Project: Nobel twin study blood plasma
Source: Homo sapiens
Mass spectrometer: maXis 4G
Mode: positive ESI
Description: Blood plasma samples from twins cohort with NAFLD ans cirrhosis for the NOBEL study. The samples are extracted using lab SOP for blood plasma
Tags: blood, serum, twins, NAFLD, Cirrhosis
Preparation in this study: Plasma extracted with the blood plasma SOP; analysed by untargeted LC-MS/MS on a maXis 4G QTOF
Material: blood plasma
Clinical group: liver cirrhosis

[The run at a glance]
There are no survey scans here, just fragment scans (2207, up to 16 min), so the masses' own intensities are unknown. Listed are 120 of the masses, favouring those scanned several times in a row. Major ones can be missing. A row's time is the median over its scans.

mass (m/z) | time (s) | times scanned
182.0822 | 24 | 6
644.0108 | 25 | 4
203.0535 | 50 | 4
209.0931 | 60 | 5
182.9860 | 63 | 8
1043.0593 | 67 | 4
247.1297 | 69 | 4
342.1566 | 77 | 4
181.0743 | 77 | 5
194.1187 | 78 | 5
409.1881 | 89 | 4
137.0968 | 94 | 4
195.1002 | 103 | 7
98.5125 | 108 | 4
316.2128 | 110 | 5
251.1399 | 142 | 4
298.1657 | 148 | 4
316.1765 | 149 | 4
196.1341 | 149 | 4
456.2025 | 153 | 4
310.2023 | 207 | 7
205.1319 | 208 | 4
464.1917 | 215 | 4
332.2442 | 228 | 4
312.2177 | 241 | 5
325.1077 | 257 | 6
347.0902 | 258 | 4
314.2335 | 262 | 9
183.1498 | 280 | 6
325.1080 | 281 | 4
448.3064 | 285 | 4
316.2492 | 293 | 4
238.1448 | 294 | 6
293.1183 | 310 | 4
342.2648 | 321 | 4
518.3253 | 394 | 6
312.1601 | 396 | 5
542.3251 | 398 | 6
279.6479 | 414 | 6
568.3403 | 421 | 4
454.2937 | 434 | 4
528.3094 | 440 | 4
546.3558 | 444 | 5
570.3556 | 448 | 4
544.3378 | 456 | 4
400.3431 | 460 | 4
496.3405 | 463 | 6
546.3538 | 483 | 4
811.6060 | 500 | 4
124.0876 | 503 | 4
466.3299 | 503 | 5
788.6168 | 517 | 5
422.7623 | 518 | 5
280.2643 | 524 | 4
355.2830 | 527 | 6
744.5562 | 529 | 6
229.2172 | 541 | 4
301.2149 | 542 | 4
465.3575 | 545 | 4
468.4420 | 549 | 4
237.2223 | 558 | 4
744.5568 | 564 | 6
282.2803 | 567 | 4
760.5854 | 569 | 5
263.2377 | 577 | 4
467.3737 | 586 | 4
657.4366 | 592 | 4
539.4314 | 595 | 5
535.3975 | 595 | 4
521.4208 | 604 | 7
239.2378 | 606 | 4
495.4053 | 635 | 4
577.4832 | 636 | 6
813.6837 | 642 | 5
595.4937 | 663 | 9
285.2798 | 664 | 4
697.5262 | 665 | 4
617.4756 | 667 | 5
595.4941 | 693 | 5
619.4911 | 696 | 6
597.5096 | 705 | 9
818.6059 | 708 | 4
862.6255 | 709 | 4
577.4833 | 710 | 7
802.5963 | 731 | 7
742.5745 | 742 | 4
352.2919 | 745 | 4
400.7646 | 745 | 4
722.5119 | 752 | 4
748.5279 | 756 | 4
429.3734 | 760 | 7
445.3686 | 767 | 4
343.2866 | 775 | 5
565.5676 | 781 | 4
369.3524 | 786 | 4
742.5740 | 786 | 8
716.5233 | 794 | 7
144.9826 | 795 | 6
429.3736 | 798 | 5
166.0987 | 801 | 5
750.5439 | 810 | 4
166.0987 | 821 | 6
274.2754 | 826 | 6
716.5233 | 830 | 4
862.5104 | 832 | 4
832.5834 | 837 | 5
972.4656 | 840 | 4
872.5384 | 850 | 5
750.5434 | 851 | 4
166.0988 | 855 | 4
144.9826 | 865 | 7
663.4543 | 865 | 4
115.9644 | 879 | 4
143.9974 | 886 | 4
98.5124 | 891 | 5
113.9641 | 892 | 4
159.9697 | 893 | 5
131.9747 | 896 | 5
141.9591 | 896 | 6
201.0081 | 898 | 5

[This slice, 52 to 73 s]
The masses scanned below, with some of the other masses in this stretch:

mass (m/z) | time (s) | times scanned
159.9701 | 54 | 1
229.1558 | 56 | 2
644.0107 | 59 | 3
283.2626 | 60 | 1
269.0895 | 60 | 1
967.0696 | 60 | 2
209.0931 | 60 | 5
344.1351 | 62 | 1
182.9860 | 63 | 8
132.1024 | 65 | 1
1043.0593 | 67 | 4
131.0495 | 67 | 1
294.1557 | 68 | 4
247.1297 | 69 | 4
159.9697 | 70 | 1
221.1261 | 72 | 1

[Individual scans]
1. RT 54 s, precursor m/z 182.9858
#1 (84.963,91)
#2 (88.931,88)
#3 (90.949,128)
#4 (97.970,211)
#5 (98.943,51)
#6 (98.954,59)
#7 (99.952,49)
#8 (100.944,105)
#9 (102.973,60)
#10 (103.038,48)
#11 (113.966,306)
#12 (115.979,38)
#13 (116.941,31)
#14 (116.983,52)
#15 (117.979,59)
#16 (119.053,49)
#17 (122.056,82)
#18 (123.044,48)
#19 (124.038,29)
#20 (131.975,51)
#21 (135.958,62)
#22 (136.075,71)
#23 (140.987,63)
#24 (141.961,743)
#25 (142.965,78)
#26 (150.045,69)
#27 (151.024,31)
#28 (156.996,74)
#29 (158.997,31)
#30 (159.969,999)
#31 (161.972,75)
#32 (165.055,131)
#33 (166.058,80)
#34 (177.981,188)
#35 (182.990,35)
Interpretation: Reads as inorganic or metal-containing ion. (p = 0.80)

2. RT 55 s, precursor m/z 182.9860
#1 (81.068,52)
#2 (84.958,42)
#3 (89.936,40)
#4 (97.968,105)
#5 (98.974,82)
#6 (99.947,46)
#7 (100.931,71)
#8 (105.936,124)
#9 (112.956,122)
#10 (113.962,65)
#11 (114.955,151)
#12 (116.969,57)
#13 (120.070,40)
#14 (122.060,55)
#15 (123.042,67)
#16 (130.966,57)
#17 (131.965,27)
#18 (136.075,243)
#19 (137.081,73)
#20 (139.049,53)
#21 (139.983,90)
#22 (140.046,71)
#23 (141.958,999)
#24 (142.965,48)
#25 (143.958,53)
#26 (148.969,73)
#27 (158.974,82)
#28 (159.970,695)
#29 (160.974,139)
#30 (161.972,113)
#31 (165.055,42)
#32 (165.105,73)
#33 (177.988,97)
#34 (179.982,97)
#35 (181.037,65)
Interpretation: Reads as inorganic or metal-containing ion. This scan alone may not settle the call. (p = 0.78)

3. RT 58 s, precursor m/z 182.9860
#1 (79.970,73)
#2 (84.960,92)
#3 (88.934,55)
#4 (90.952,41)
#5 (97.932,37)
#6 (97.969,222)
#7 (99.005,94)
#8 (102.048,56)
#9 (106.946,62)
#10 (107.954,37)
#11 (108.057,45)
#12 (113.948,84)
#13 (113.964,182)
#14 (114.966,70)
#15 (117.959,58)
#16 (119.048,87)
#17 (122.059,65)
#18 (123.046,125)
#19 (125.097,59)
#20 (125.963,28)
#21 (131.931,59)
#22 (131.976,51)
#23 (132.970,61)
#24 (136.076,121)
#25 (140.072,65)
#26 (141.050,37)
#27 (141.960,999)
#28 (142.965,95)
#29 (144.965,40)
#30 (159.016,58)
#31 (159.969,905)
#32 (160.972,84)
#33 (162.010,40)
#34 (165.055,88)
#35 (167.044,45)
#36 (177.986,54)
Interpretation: Reads as inorganic or metal-containing ion. This scan alone may not settle the call. (p = 0.78)

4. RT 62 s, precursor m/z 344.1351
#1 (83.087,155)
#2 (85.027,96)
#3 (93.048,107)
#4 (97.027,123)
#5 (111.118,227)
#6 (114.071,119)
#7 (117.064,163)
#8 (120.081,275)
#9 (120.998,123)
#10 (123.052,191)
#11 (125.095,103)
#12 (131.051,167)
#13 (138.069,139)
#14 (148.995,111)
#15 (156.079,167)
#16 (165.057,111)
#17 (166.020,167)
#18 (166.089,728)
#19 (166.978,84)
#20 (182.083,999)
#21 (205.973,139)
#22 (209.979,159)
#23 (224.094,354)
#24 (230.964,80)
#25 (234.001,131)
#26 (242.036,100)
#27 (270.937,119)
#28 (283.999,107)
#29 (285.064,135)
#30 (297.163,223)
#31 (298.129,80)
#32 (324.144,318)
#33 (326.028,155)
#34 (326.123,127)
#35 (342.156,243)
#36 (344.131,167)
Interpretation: Ion formula probably C15H22NO8+. Much of the strong signal is not assigned to this ion.

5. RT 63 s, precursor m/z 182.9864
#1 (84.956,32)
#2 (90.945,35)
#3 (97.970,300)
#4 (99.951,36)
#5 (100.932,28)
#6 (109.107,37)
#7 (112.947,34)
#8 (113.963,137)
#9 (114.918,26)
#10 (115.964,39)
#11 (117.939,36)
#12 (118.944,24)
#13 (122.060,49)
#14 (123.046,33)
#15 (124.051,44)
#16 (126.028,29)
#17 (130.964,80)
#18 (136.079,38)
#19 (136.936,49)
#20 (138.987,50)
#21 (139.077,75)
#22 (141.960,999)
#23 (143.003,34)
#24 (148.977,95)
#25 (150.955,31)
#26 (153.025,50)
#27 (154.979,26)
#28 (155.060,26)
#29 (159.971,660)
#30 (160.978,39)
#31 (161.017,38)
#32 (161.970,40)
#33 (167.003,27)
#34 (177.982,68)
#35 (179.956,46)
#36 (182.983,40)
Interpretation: Reads as inorganic or metal-containing ion. (p = 0.80)

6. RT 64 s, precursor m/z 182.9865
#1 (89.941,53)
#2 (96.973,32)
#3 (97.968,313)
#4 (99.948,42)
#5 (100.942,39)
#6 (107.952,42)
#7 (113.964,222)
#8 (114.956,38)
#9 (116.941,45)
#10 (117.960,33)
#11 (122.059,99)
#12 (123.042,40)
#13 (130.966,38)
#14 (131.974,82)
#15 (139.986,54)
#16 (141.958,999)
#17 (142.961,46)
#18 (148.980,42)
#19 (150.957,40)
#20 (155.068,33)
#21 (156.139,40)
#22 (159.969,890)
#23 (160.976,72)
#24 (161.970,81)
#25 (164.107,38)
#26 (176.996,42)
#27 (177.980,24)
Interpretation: Reads as inorganic or metal-containing ion. (p = 0.80)

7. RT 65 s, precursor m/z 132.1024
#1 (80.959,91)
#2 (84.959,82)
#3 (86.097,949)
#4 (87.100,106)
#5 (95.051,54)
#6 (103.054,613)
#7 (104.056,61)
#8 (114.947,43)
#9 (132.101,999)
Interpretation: Tentatively Leucine, CC(C)CC(N)C(=O)O or a related isomer (C6H13NO2, [M+H]+). (p = 0.59). Likely class: Carboxylic acids and derivatives.
Peaks:
- 86.097 C5H12N+ (loss of CH2O2)
- 132.101 C6H14NO2+ precursor

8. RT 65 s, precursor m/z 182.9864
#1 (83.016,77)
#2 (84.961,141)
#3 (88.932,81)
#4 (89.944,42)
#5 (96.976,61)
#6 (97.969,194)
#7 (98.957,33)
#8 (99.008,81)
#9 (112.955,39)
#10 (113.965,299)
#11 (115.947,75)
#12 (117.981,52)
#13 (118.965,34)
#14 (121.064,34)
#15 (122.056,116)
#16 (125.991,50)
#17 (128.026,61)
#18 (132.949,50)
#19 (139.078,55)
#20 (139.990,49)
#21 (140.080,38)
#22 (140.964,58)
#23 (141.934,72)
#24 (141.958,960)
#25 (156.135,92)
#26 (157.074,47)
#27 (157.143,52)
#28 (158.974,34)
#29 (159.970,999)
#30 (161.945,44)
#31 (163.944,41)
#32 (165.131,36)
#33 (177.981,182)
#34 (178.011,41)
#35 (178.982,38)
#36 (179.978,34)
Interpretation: Reads as inorganic or metal-containing ion. (p = 0.80)

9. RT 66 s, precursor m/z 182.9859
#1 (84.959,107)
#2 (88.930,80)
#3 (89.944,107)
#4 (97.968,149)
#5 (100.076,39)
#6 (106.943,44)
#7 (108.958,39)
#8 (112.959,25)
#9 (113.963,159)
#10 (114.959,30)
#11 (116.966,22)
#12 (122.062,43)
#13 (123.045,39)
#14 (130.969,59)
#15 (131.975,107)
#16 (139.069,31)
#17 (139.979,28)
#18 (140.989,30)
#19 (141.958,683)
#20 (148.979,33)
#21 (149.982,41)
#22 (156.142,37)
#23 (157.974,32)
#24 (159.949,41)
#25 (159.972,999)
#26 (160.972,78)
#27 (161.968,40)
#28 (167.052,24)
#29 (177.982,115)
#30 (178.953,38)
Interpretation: Reads as inorganic or metal-containing ion. (p = 0.80)

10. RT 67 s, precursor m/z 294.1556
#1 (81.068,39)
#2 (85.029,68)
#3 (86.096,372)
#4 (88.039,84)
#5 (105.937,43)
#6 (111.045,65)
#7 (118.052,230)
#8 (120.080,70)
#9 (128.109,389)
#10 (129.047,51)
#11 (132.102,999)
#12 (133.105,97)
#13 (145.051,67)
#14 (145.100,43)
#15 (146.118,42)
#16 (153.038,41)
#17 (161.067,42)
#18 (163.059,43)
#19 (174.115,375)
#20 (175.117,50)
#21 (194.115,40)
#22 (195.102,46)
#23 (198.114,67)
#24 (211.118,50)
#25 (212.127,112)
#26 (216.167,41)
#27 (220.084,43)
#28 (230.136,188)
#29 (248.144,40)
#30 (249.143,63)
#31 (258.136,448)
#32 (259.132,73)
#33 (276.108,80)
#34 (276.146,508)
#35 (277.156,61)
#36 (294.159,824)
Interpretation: Losses from the precursor: H2O to 276.146, 2 H2O to 258.136, C6H10O5 to 132.102. Formula candidates: C12H24NO7+ 0.88. Top candidate: [M+H]+ of C12H23NO7. If C12H24NO7+: assigned product ions: 276.146 C12H22NO6+, 258.136 C12H20NO5+, 220.084 C8H14NO6+, 211.118 C8H19O6+, 198.114 C10H16NO3+, 195.102 C11H15O3+, 146.118 C7H16NO2+, 145.051 C6H9O4+, 132.102 C6H14NO2+, 120.080 C8H10N+, 111.045 C6H7O2+, 88.039 C3H6NO2+, 86.096 C5H12N+, 85.029 C4H5O2+. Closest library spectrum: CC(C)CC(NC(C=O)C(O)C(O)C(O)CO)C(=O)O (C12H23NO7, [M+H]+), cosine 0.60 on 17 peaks; too weak to name it.

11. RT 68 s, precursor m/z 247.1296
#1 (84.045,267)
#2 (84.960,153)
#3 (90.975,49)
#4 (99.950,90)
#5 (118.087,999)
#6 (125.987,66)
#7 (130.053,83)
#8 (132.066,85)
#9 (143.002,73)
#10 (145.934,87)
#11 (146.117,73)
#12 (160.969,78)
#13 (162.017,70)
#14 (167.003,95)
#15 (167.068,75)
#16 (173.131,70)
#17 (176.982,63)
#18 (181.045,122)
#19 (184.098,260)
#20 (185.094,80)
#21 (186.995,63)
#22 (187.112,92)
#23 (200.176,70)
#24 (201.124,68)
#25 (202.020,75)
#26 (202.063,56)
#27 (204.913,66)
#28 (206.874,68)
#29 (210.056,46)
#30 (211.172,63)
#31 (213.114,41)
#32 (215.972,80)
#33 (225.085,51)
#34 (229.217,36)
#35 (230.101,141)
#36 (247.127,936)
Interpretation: Losses from the precursor: C5H7NO3 to 118.087. Formula candidates: C10H19N2O5+ 0.91. Top candidate: [M+H]+ of C10H18N2O5. If C10H19N2O5+: fragment formulas: 201.124 C9H17N2O3+, 185.094 C8H13N2O3+, 184.098 C9H14NO3+, 146.117 C7H16NO2+, 132.066 C5H10NO3+, 118.087 C5H12NO2+, 84.045 C4H6NO+.

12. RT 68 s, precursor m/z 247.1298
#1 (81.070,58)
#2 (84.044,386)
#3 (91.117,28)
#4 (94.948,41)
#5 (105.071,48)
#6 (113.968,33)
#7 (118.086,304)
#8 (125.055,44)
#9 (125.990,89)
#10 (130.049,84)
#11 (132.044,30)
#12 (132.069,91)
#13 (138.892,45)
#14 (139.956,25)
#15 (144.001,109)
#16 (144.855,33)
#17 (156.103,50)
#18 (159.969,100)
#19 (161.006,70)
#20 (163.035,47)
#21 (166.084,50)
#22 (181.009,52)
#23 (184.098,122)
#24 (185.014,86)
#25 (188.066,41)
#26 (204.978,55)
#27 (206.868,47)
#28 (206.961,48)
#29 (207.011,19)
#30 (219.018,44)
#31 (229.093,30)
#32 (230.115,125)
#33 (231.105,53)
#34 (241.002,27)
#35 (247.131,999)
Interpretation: Ion C10H19N2O5+, likely [M+H]+ of C10H18N2O5; structure open. (p = 0.85). Likely class: Carboxylic acids and derivatives. This scan alone may not settle the call.
Ranked candidates for C10H18N2O5 [M+H]+:
- gamma-glutamylvaline, CC(C)C(NC(=O)CCC(N)C(=O)O)C(=O)O: 0.34
- 2-amino-5-[[(1S)-1-carboxybutyl]amino]-5-oxopentanoic acid, CCCC(NC(=O)CCC(N)C(=O)O)C(=O)O: 0.14
- something else: 0.52
Peaks:
- 81.070 C6H9+ (loss of C4H10N2O5)
- 84.044 C4H6NO+ (loss of C6H13NO4)
- 105.071 C8H9+
- 118.086 C5H12NO2+ (loss of C5H7NO3)
- 125.055 C2H9N2O4+ (loss of C8H10O)
- 130.049 C5H8NO3+ (loss of C5H11NO2)
- 132.044 C8H6NO+
- 156.103 C8H14NO2+ (loss of C2H5NO3)
- 163.035 C4H7N2O5+ (loss of C6H12)
- 184.098 C9H14NO3+ (loss of CH5NO2)
- 247.131 C10H19N2O5+ precursor

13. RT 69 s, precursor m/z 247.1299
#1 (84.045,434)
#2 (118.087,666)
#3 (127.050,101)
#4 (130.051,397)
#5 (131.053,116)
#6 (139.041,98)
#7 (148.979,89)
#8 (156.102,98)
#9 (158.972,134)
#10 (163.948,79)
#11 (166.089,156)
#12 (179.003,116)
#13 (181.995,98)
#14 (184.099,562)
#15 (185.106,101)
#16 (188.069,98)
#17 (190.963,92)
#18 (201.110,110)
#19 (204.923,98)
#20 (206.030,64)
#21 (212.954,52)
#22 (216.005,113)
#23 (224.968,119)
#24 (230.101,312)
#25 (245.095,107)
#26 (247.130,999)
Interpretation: Tentatively gamma-glutamylvaline, CC(C)C(NC(=O)CCC(N)C(=O)O)C(=O)O (C10H18N2O5, [M+H]+). (p = 0.66). Likely class: Carboxylic acids and derivatives.
Ranked candidates for C10H18N2O5 [M+H]+:
- gamma-glutamylvaline, CC(C)C(NC(=O)CCC(N)C(=O)O)C(=O)O: 0.66
- 2-amino-5-[[(1S)-1-carboxybutyl]amino]-5-oxopentanoic acid, CCCC(NC(=O)CCC(N)C(=O)O)C(=O)O: 0.08
- something else: 0.26
Peaks:
- 84.045 C4H6NO+ (loss of C6H13NO4)
- 118.087 C5H12NO2+ (loss of C5H7NO3)
- 127.050 C5H7N2O2+ (loss of C5H12O3)
- 130.051 C5H8NO3+ (loss of C5H11NO2)
- 139.041 C7H7O3+
- 156.102 C8H14NO2+ (loss of C2H5NO3)
- 184.099 C9H14NO3+ (loss of CH5NO2)
- 247.130 C10H19N2O5+ precursor

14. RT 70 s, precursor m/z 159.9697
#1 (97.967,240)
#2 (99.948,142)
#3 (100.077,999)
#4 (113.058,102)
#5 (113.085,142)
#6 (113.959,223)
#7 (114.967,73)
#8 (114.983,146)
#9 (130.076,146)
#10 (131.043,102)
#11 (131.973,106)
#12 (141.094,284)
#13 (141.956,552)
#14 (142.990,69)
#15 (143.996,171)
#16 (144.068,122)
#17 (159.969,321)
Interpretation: Ion formula probably C4H2NO4S+. This scan alone may not settle the call. Much of the strong signal is not assigned to this ion.

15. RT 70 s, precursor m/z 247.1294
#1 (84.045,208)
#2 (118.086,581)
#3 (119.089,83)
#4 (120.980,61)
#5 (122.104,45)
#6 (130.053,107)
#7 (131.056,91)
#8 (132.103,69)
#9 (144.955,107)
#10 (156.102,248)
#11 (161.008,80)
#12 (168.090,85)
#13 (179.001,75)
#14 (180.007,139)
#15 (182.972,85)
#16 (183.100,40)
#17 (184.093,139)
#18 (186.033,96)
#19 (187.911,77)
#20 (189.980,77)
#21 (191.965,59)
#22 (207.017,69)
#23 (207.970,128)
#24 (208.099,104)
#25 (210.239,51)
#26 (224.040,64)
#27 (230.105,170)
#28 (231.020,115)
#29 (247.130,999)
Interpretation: Ion C10H19N2O5+, likely [M+H]+ of C10H18N2O5; structure open.

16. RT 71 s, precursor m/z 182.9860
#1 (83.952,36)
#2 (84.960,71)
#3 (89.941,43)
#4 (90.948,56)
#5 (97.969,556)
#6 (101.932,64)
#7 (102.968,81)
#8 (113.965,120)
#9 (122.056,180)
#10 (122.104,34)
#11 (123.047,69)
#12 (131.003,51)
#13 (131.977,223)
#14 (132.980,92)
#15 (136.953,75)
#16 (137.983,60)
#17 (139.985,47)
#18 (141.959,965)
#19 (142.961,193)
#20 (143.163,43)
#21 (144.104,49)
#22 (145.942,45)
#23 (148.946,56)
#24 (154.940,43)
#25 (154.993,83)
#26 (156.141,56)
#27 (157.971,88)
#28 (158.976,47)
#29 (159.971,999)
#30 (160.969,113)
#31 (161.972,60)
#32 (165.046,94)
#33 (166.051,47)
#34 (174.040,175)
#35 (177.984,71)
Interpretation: Reads as inorganic or metal-containing ion. (p = 0.80)

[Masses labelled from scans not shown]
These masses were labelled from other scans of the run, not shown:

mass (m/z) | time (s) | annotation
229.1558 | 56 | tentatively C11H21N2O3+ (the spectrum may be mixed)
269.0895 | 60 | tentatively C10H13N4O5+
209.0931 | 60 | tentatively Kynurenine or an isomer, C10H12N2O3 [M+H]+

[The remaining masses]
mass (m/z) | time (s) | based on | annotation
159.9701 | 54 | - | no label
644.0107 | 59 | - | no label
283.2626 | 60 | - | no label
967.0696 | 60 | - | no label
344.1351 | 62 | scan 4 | tentatively C15H22NO8+ (the spectrum may be mixed)
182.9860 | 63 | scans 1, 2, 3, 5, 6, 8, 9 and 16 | probably an inorganic or metal-containing ion
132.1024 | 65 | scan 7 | tentatively Leucine or an isomer, C6H13NO2 [M+H]+
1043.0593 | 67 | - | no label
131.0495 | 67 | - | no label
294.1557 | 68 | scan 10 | no label
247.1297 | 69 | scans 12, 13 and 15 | tentatively gamma-glutamylvaline, C10H18N2O5 [M+H]+
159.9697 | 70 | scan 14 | tentatively C4H2NO4S+ (the spectrum may be mixed)
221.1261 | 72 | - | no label